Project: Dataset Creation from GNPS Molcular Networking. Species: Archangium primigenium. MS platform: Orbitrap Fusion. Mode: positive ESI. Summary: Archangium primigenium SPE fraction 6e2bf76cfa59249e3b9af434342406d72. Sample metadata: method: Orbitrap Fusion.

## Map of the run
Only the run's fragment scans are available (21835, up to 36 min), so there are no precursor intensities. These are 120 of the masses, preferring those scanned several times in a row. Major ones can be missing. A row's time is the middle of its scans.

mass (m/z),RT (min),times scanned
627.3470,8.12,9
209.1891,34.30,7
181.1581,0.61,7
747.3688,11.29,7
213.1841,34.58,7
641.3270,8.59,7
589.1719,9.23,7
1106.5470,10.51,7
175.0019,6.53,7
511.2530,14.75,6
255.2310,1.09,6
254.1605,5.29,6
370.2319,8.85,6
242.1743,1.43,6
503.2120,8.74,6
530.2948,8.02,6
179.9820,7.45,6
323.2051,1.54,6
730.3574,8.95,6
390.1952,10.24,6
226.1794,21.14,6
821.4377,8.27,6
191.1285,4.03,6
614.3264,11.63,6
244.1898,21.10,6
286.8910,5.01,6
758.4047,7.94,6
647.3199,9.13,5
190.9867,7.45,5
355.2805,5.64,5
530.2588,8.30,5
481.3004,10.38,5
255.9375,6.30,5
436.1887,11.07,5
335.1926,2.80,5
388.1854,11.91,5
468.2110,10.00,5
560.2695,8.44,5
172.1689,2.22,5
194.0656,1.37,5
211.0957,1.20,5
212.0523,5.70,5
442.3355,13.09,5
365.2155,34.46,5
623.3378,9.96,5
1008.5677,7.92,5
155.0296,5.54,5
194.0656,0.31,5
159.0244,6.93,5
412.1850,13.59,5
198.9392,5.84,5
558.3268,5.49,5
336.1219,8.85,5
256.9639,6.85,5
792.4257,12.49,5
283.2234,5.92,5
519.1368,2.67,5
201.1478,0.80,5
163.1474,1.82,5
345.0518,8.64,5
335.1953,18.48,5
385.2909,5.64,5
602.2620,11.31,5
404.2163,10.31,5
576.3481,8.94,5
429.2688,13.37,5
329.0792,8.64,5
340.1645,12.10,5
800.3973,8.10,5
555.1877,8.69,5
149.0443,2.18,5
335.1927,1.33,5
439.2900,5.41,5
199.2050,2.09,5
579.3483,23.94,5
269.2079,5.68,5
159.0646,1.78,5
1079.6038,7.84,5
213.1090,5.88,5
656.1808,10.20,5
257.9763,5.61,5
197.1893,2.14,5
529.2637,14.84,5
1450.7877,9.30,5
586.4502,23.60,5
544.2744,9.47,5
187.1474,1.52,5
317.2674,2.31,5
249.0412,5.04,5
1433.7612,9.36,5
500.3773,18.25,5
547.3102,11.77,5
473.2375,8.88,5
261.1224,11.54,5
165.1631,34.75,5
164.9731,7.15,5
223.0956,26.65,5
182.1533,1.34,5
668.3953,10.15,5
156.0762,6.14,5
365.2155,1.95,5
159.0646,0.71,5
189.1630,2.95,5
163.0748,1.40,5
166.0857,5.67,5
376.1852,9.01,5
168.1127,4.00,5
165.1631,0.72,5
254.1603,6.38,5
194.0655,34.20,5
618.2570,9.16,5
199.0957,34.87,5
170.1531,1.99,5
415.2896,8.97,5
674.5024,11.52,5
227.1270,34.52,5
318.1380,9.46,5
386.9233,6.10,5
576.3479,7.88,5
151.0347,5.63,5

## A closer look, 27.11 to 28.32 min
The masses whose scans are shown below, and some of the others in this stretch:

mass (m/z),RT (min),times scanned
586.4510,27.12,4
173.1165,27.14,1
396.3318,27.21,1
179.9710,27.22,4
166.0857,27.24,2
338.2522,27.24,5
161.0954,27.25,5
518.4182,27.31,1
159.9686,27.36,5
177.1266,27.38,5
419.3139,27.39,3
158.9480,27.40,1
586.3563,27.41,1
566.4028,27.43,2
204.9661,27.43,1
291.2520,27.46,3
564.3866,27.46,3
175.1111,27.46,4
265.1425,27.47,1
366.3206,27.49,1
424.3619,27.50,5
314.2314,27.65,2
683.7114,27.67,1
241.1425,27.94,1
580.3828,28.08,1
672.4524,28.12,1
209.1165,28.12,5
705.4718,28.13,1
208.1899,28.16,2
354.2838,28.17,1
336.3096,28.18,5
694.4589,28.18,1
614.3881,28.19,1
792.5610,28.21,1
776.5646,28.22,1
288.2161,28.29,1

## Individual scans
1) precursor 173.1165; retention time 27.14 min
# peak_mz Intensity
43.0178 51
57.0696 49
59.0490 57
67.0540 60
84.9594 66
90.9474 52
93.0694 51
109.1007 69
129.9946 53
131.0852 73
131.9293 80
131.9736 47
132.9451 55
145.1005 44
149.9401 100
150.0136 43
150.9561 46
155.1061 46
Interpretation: Likely formula C9H16O3 ([M+H]+, ion C9H17O3+).

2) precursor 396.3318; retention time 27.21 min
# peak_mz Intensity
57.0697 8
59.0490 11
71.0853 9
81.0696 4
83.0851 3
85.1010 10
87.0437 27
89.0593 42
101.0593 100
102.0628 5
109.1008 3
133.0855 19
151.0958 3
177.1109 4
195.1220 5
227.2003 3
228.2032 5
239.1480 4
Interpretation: Likely formula C20H42O6 ([M+NH4]+, ion C20H46NO6+).
Peak assignments:
239.1480 = C10H23O6+
195.1220 = C8H19O5+
177.1109 = C8H17O4+
133.0855 = C6H13O3+
101.0593 = C5H9O2+
89.0593 = C4H9O2+
87.0437 = C4H7O2+
85.1010 = C6H13+
81.0696 = C6H9+
71.0853 = C5H11+
59.0490 = C3H7O+
57.0697 = C4H9+
Chance of each structure for C20H42O6 [M+NH4]+:
2-[2-[2-[2-(2-decoxyethoxy)ethoxy]ethoxy]ethoxy]ethanol, CCCCCCCCCCOCCOCCOCCOCCOCCO 0.20
CCCCCCCCC(C)OCCOCCOCCOCCOCCO 0.06
CCCCCCC(C)CCOCCOCCOCCOCCOCCO 0.03
not listed 0.71

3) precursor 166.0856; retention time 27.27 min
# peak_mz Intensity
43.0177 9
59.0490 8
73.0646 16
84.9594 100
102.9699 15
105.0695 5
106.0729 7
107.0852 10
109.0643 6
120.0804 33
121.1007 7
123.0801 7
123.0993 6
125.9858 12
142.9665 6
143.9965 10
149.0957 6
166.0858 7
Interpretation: Likely formula C9H11NO2 ([M+H]+, ion C9H12NO2+). Much of the strong signal is not assigned to this ion.

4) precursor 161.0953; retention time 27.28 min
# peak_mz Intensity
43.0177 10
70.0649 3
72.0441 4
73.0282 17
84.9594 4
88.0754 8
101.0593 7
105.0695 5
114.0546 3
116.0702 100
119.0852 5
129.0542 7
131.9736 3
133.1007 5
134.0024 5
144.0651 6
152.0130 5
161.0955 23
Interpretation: Ion formula probably C11H13O+. Possibly formed in the source. Much of the strong signal is not assigned to this ion.

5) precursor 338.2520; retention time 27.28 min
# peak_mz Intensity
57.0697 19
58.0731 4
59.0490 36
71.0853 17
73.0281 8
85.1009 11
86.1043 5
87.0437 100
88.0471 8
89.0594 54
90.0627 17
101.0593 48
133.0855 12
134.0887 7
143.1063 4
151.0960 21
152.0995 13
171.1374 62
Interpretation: Likely formula C16H32O6 ([M+NH4]+, ion C16H36NO6+).
Peak assignments:
171.1374 = C10H19O2+
151.0960 = C6H15O4+
143.1063 = C8H15O2+
133.0855 = C6H13O3+
101.0593 = C5H9O2+
89.0594 = C4H9O2+
87.0437 = C4H7O2+
85.1009 = C6H13+
73.0281 = C3H5O2+
71.0853 = C5H11+
59.0490 = C3H7O+
57.0697 = C4H9+

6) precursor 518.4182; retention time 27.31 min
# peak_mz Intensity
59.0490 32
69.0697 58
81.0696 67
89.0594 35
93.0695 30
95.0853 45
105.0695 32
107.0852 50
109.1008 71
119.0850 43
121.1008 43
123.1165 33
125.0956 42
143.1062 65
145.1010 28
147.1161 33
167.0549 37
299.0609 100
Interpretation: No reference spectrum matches. No confident formula. Low-mass fragments fit 147.1161 C11H15+, 145.1010 C11H13+, 143.1062 C8H15O2+, 125.0956 C8H13O+, 123.1165 C9H15+, 121.1008 C9H13+, 119.0850 C9H11+, 109.1008 C8H13+, 107.0852 C8H11+, 105.0695 C8H9+, 95.0853 C7H11+, 93.0695 C7H9+, 89.0594 C4H9O2+, 81.0696 C6H9+, 69.0697 C5H9+, 59.0490 C3H7O+.

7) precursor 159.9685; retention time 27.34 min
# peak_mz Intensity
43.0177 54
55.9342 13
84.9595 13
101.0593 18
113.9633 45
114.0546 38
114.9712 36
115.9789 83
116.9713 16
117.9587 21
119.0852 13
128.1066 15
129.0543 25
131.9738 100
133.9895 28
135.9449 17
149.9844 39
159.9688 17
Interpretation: Probably not a sample metabolite as such: iron adduct ion, FeC3H6NO3+.

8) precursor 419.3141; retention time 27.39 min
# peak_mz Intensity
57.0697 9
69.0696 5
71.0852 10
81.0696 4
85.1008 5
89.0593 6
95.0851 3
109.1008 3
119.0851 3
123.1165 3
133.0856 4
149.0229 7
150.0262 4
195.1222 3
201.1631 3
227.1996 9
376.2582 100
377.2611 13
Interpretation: Likely formula C26H42O4 ([M+H]+, ion C26H43O4+).

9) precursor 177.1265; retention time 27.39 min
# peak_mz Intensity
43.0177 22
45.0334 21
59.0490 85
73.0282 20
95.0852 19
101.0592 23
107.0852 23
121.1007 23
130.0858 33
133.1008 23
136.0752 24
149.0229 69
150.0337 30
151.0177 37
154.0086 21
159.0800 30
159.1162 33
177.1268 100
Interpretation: Likely formula C12H16O ([M+H]+, ion C12H17O+).

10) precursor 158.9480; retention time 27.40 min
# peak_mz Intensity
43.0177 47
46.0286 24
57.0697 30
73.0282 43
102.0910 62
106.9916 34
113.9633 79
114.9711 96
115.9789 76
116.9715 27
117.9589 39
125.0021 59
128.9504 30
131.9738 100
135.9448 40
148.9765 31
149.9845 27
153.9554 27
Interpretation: Probably not a sample metabolite as such: iron adduct ion, FeC2H3N2O3+.

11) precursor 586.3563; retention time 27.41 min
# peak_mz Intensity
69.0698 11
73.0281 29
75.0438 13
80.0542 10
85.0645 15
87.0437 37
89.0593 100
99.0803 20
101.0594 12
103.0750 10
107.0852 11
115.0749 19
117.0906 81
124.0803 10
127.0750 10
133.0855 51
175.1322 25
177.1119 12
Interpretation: Ion formula probably C30H52NO10+.
Peak assignments:
177.1119 = C8H17O4+
175.1322 = C9H19O3+
133.0855 = C6H13O3+
127.0750 = C7H11O2+
117.0906 = C6H13O2+
115.0749 = C6H11O2+
107.0852 = C8H11+
103.0750 = C5H11O2+
101.0594 = C5H9O2+
99.0803 = C6H11O+
89.0593 = C4H9O2+
87.0437 = C4H7O2+
85.0645 = C5H9O+
75.0438 = C3H7O2+
73.0281 = C3H5O2+
69.0698 = C5H9+

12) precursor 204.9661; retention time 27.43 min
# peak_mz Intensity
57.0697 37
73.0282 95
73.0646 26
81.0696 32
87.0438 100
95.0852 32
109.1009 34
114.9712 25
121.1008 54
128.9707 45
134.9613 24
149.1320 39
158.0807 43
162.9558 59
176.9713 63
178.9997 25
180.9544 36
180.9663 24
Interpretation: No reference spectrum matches. No confident formula. Losses from the precursor: CO to 176.9713, C2H2O to 162.9558.

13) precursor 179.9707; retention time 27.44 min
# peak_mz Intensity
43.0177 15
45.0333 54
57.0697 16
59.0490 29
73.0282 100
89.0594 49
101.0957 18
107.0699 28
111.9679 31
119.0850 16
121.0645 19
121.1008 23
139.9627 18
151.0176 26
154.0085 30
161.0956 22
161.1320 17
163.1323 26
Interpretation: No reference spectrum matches. No confident formula. Low-mass fragments fit 43.0177 C2H3O+.

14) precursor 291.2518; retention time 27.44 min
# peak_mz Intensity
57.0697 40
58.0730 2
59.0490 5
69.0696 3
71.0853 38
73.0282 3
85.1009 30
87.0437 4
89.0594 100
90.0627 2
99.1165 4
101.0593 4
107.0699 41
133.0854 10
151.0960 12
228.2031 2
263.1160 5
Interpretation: Tentatively 2-[2-(2-decoxyethoxy)ethoxy]ethanol, CCCCCCCCCCOCCOCCOCCO or a related isomer (C16H34O4, [M+H]+). Class: Organooxygen compounds.
Peak assignments:
151.0960 = C6H15O4+
107.0699 = C4H11O3+
101.0593 = C5H9O2+
85.1009 = C6H13+
71.0853 = C5H11+
59.0490 = C3H7O+
57.0697 = C4H9+

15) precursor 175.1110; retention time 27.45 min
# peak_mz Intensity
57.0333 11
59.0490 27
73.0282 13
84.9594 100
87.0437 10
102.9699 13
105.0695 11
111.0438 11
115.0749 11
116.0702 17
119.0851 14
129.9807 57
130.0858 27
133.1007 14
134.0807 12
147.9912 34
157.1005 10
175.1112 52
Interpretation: Composition C12H15O+; not identified further. Possibly formed in the source. Much of the strong signal is not assigned to this ion.

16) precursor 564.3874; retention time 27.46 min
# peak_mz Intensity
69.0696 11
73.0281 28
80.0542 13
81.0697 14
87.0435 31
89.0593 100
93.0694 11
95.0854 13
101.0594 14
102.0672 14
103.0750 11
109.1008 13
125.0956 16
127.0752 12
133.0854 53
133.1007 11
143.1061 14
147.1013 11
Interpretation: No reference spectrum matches. Candidate ion formulas, none certain: C32H54NO7+ 0.86. If C32H54NO7+: assigned ions: 147.1013 C7H15O3+, 143.1061 C8H15O2+, 133.1007 C10H13+, 127.0752 C7H11O2+, 125.0956 C8H13O+, 109.1008 C8H13+, 103.0750 C5H11O2+, 101.0594 C5H9O2+, 95.0854 C7H11+, 93.0694 C7H9+, 87.0435 C4H7O2+, 81.0697 C6H9+, 73.0281 C3H5O2+, 69.0696 C5H9+.

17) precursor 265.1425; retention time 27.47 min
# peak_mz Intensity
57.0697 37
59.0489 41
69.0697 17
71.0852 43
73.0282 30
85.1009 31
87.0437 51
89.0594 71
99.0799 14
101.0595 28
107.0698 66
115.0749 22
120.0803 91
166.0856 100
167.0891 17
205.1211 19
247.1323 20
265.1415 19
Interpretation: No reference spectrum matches. No confident formula. Losses from the precursor: H2O to 247.1323, C2H4O2 to 205.1211. Low-mass fragments fit 120.0803 C8H10N+, 115.0749 C6H11O2+, 107.0698 C4H11O3+, 101.0595 C5H9O2+, 99.0799 C6H11O+, 89.0594 C4H9O2+, 87.0437 C4H7O2+, 85.1009 C6H13+, 73.0282 C3H5O2+, 71.0852 C5H11+, 69.0697 C5H9+, 59.0489 C3H7O+, 57.0697 C4H9+.

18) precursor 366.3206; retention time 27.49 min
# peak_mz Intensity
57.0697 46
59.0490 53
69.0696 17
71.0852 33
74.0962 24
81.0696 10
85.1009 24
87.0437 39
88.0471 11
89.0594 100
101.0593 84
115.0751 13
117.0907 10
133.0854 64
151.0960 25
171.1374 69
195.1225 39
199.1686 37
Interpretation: Composition C19H44NO5+; not identified further. Class: Organooxygen compounds.
Peak assignments:
199.1686 = C12H23O2+
195.1225 = C8H19O5+
171.1374 = C10H19O2+
151.0960 = C6H15O4+
117.0907 = C6H13O2+
115.0751 = C6H11O2+
101.0593 = C5H9O2+
87.0437 = C4H7O2+
85.1009 = C6H13+
81.0696 = C6H9+
71.0852 = C5H11+
69.0696 = C5H9+
59.0490 = C3H7O+
57.0697 = C4H9+

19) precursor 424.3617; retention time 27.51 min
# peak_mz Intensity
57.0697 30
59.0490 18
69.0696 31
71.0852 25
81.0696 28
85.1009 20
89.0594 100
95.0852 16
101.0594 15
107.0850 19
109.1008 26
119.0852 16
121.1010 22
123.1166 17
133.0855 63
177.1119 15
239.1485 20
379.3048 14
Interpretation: [M+NH4]+ of C22H46O6; probably Laureth-5, CCCCCCCCCCCCOCCOCCOCCOCCOCCO or a near isomer.
Peak assignments:
379.3048 = C20H43O6+ (loss of C2H7N)
239.1485 = C10H23O6+
123.1166 = C9H15+
121.1010 = C9H13+
119.0852 = C9H11+
109.1008 = C8H13+
107.0850 = C8H11+
101.0594 = C5H9O2+
95.0852 = C7H11+
85.1009 = C6H13+
81.0696 = C6H9+
71.0852 = C5H11+
69.0696 = C5H9+
59.0490 = C3H7O+
57.0697 = C4H9+
Chance of each structure for C22H46O6 [M+NH4]+:
Laureth-5, CCCCCCCCCCCCOCCOCCOCCOCCOCCO 0.26
CCCCCCC(C)CCCCOCCOCCOCCOCCOCCO 0.03
CCCCCCCCC(C)CCOCCOCCOCCOCCOCCO 0.03
not listed 0.68

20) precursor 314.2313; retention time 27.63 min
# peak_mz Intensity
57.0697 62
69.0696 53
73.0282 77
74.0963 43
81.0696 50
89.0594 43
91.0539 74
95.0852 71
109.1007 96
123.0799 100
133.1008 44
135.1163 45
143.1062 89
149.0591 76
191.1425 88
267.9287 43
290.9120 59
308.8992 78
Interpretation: Composition C17H32NO4+; not identified further.
Peak assignments:
149.0591 = C9H9O2+
143.1062 = C8H15O2+
135.1163 = C10H15+
133.1008 = C10H13+
123.0799 = C8H11O+
109.1007 = C8H13+
95.0852 = C7H11+
91.0539 = C7H7+
81.0696 = C6H9+
73.0282 = C3H5O2+
69.0696 = C5H9+
57.0697 = C4H9+

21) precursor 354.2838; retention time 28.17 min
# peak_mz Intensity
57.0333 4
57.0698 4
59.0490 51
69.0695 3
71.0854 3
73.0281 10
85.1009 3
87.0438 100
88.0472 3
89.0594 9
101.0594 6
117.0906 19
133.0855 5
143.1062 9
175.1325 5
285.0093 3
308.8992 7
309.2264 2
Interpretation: Likely formula C17H36O6 ([M+NH4]+, ion C17H40NO6+).
Peak assignments:
175.1325 = C9H19O3+
143.1062 = C8H15O2+
133.0855 = C6H13O3+
117.0906 = C6H13O2+
101.0594 = C5H9O2+
89.0594 = C4H9O2+
87.0438 = C4H7O2+
73.0281 = C3H5O2+
59.0490 = C3H7O+
57.0333 = C3H5O+
Chance of each structure for C17H36O6 [M+NH4]+:
CCOCC(C)OCC(C)OCC(C)OCC(C)OCC(C)O 0.10
CCOC(C)COC(C)COC(C)COC(C)COC(C)CO 0.04
not listed 0.86

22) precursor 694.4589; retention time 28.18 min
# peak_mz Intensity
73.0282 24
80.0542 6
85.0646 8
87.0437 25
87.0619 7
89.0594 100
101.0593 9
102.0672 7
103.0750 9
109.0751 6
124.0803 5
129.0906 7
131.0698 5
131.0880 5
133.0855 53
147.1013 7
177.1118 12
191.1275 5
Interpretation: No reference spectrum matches. Candidate ion formulas, none certain: C37H64N3O9+ 0.09. Low-mass fragments fit 147.1013 C7H15O3+, 133.0855 C6H13O3+, 131.0698 C6H11O3+, 129.0906 C7H13O2+, 109.0751 C6H9N2+, 103.0750 C5H11O2+, 101.0593 C5H9O2+, 89.0594 C4H9O2+, 87.0437 C4H7O2+, 85.0646 C5H9O+, 73.0282 C3H5O2+.

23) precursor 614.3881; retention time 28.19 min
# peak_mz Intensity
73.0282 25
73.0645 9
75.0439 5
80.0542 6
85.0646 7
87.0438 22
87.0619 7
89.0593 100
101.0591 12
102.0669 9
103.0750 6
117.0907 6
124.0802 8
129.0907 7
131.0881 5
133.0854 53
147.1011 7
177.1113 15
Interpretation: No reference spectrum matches. Candidate ion formulas, none certain: C32H56NO10+ 0.69. If right, neutral C32H52O10, [M+NH4]+. If C32H56NO10+: assigned ions: 177.1113 C8H17O4+, 147.1011 C7H15O3+, 133.0854 C6H13O3+, 129.0907 C7H13O2+, 117.0907 C6H13O2+, 103.0750 C5H11O2+, 101.0591 C5H9O2+, 89.0593 C4H9O2+, 87.0438 C4H7O2+, 85.0646 C5H9O+, 75.0439 C3H7O2+, 73.0645 C4H9O+, 73.0282 C3H5O2+.

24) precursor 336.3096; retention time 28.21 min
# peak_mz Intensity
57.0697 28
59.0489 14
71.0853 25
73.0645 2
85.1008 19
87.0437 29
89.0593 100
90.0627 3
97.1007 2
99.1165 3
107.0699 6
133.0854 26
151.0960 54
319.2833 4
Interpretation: Tentatively Triethylene Glycol Monododecyl Ether, CCCCCCCCCCCCOCCOCCOCCO or a related isomer (C18H38O4, [M+NH4]+). Class: Organooxygen compounds.
Peak assignments:
319.2833 = C18H39O4+ (loss of NH3)
151.0960 = C6H15O4+
107.0699 = C4H11O3+
87.0437 = C4H7O2+
85.1008 = C6H13+
71.0853 = C5H11+
59.0489 = C3H7O+
57.0697 = C4H9+

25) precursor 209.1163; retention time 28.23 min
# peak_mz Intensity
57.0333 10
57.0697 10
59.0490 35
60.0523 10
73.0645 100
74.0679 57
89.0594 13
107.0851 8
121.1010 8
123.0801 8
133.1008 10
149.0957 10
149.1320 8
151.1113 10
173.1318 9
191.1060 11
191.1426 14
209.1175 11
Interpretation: Likely formula C12H16O3 ([M+H]+, ion C12H17O3+).
Peak assignments:
209.1175 = C12H17O3+ precursor
191.1060 = C12H15O2+ (loss of H2O)
151.1113 = C10H15O+ (loss of C2H2O2)
149.0957 = C10H13O+ (loss of C2H4O2)
133.1008 = C10H13+ (loss of C2H4O3)
123.0801 = C8H11O+ (loss of C4H6O2)
121.1010 = C9H13+ (loss of C3H4O3)
107.0851 = C8H11+
73.0645 = C4H9O+
59.0490 = C3H7O+
57.0697 = C4H9+
57.0333 = C3H5O+

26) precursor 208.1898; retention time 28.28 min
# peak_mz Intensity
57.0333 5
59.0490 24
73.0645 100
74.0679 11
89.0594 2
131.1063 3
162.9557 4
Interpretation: Likely formula C10H22O3 ([M+NH4]+, ion C10H26NO3+).
Peak assignments:
73.0645 = C4H9O+
59.0490 = C3H7O+
57.0333 = C3H5O+

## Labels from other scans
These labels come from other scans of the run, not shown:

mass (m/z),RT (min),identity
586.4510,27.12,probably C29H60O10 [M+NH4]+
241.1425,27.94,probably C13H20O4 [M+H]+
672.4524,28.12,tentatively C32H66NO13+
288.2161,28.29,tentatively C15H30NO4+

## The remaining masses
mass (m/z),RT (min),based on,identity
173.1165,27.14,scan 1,probably C9H16O3 [M+H]+
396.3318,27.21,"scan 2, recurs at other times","probably C20H42O6 [M+NH4]+ (perhaps background, or a peak's tail)"
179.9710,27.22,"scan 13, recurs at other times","no label (perhaps background, or a peak's tail)"
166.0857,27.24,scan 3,probably C9H11NO2 [M+H]+ (the spectrum may be mixed)
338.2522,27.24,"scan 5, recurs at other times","probably C16H32O6 [M+NH4]+ (perhaps background, or a peak's tail)"
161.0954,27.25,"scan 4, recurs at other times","tentatively C11H13O+ (the spectrum may be mixed) (perhaps background, or a peak's tail)"
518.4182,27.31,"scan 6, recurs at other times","no label (perhaps background, or a peak's tail)"
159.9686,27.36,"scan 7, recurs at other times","probably an iron adduct ion (perhaps background, or a peak's tail)"
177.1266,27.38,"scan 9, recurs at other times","probably C12H16O [M+H]+ (perhaps background, or a peak's tail)"
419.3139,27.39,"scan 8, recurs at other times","probably C26H42O4 [M+H]+ (perhaps background, or a peak's tail)"
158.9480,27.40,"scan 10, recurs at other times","probably an iron adduct ion (perhaps background, or a peak's tail)"
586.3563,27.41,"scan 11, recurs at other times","tentatively C30H52NO10+ (perhaps background, or a peak's tail)"
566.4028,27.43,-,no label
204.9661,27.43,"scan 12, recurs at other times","no label (perhaps background, or a peak's tail)"
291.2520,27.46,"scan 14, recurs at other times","tentatively 2-[2-(2-decoxyethoxy)ethoxy]ethanol or an isomer, C16H34O4 [M+H]+, usually a lab contaminant (perhaps background, or a peak's tail)"
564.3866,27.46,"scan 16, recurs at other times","no label (perhaps background, or a peak's tail)"
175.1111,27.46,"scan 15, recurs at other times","probably C12H15O+ (the spectrum may be mixed) (perhaps background, or a peak's tail)"
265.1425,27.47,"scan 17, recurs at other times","no label (perhaps background, or a peak's tail)"
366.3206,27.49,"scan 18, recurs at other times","C19H44NO5+ (perhaps background, or a peak's tail)"
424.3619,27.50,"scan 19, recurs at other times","likely Laureth-5 or an isomer, C22H46O6 [M+NH4]+, usually a lab contaminant (perhaps background, or a peak's tail)"
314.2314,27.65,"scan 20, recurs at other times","C17H32NO4+ (perhaps background, or a peak's tail)"
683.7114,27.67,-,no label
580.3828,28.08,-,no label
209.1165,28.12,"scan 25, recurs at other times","probably C12H16O3 [M+H]+ (perhaps background, or a peak's tail)"
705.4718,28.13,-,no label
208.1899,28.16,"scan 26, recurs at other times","probably C10H22O3 [M+NH4]+ (perhaps background, or a peak's tail)"
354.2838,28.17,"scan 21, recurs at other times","probably C17H36O6 [M+NH4]+ (perhaps background, or a peak's tail)"
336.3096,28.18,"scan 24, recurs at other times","tentatively Triethylene Glycol Monododecyl Ether or an isomer, C18H38O4 [M+NH4]+, usually a lab contaminant (perhaps background, or a peak's tail)"
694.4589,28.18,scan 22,no label
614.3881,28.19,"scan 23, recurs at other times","no label (perhaps background, or a peak's tail)"
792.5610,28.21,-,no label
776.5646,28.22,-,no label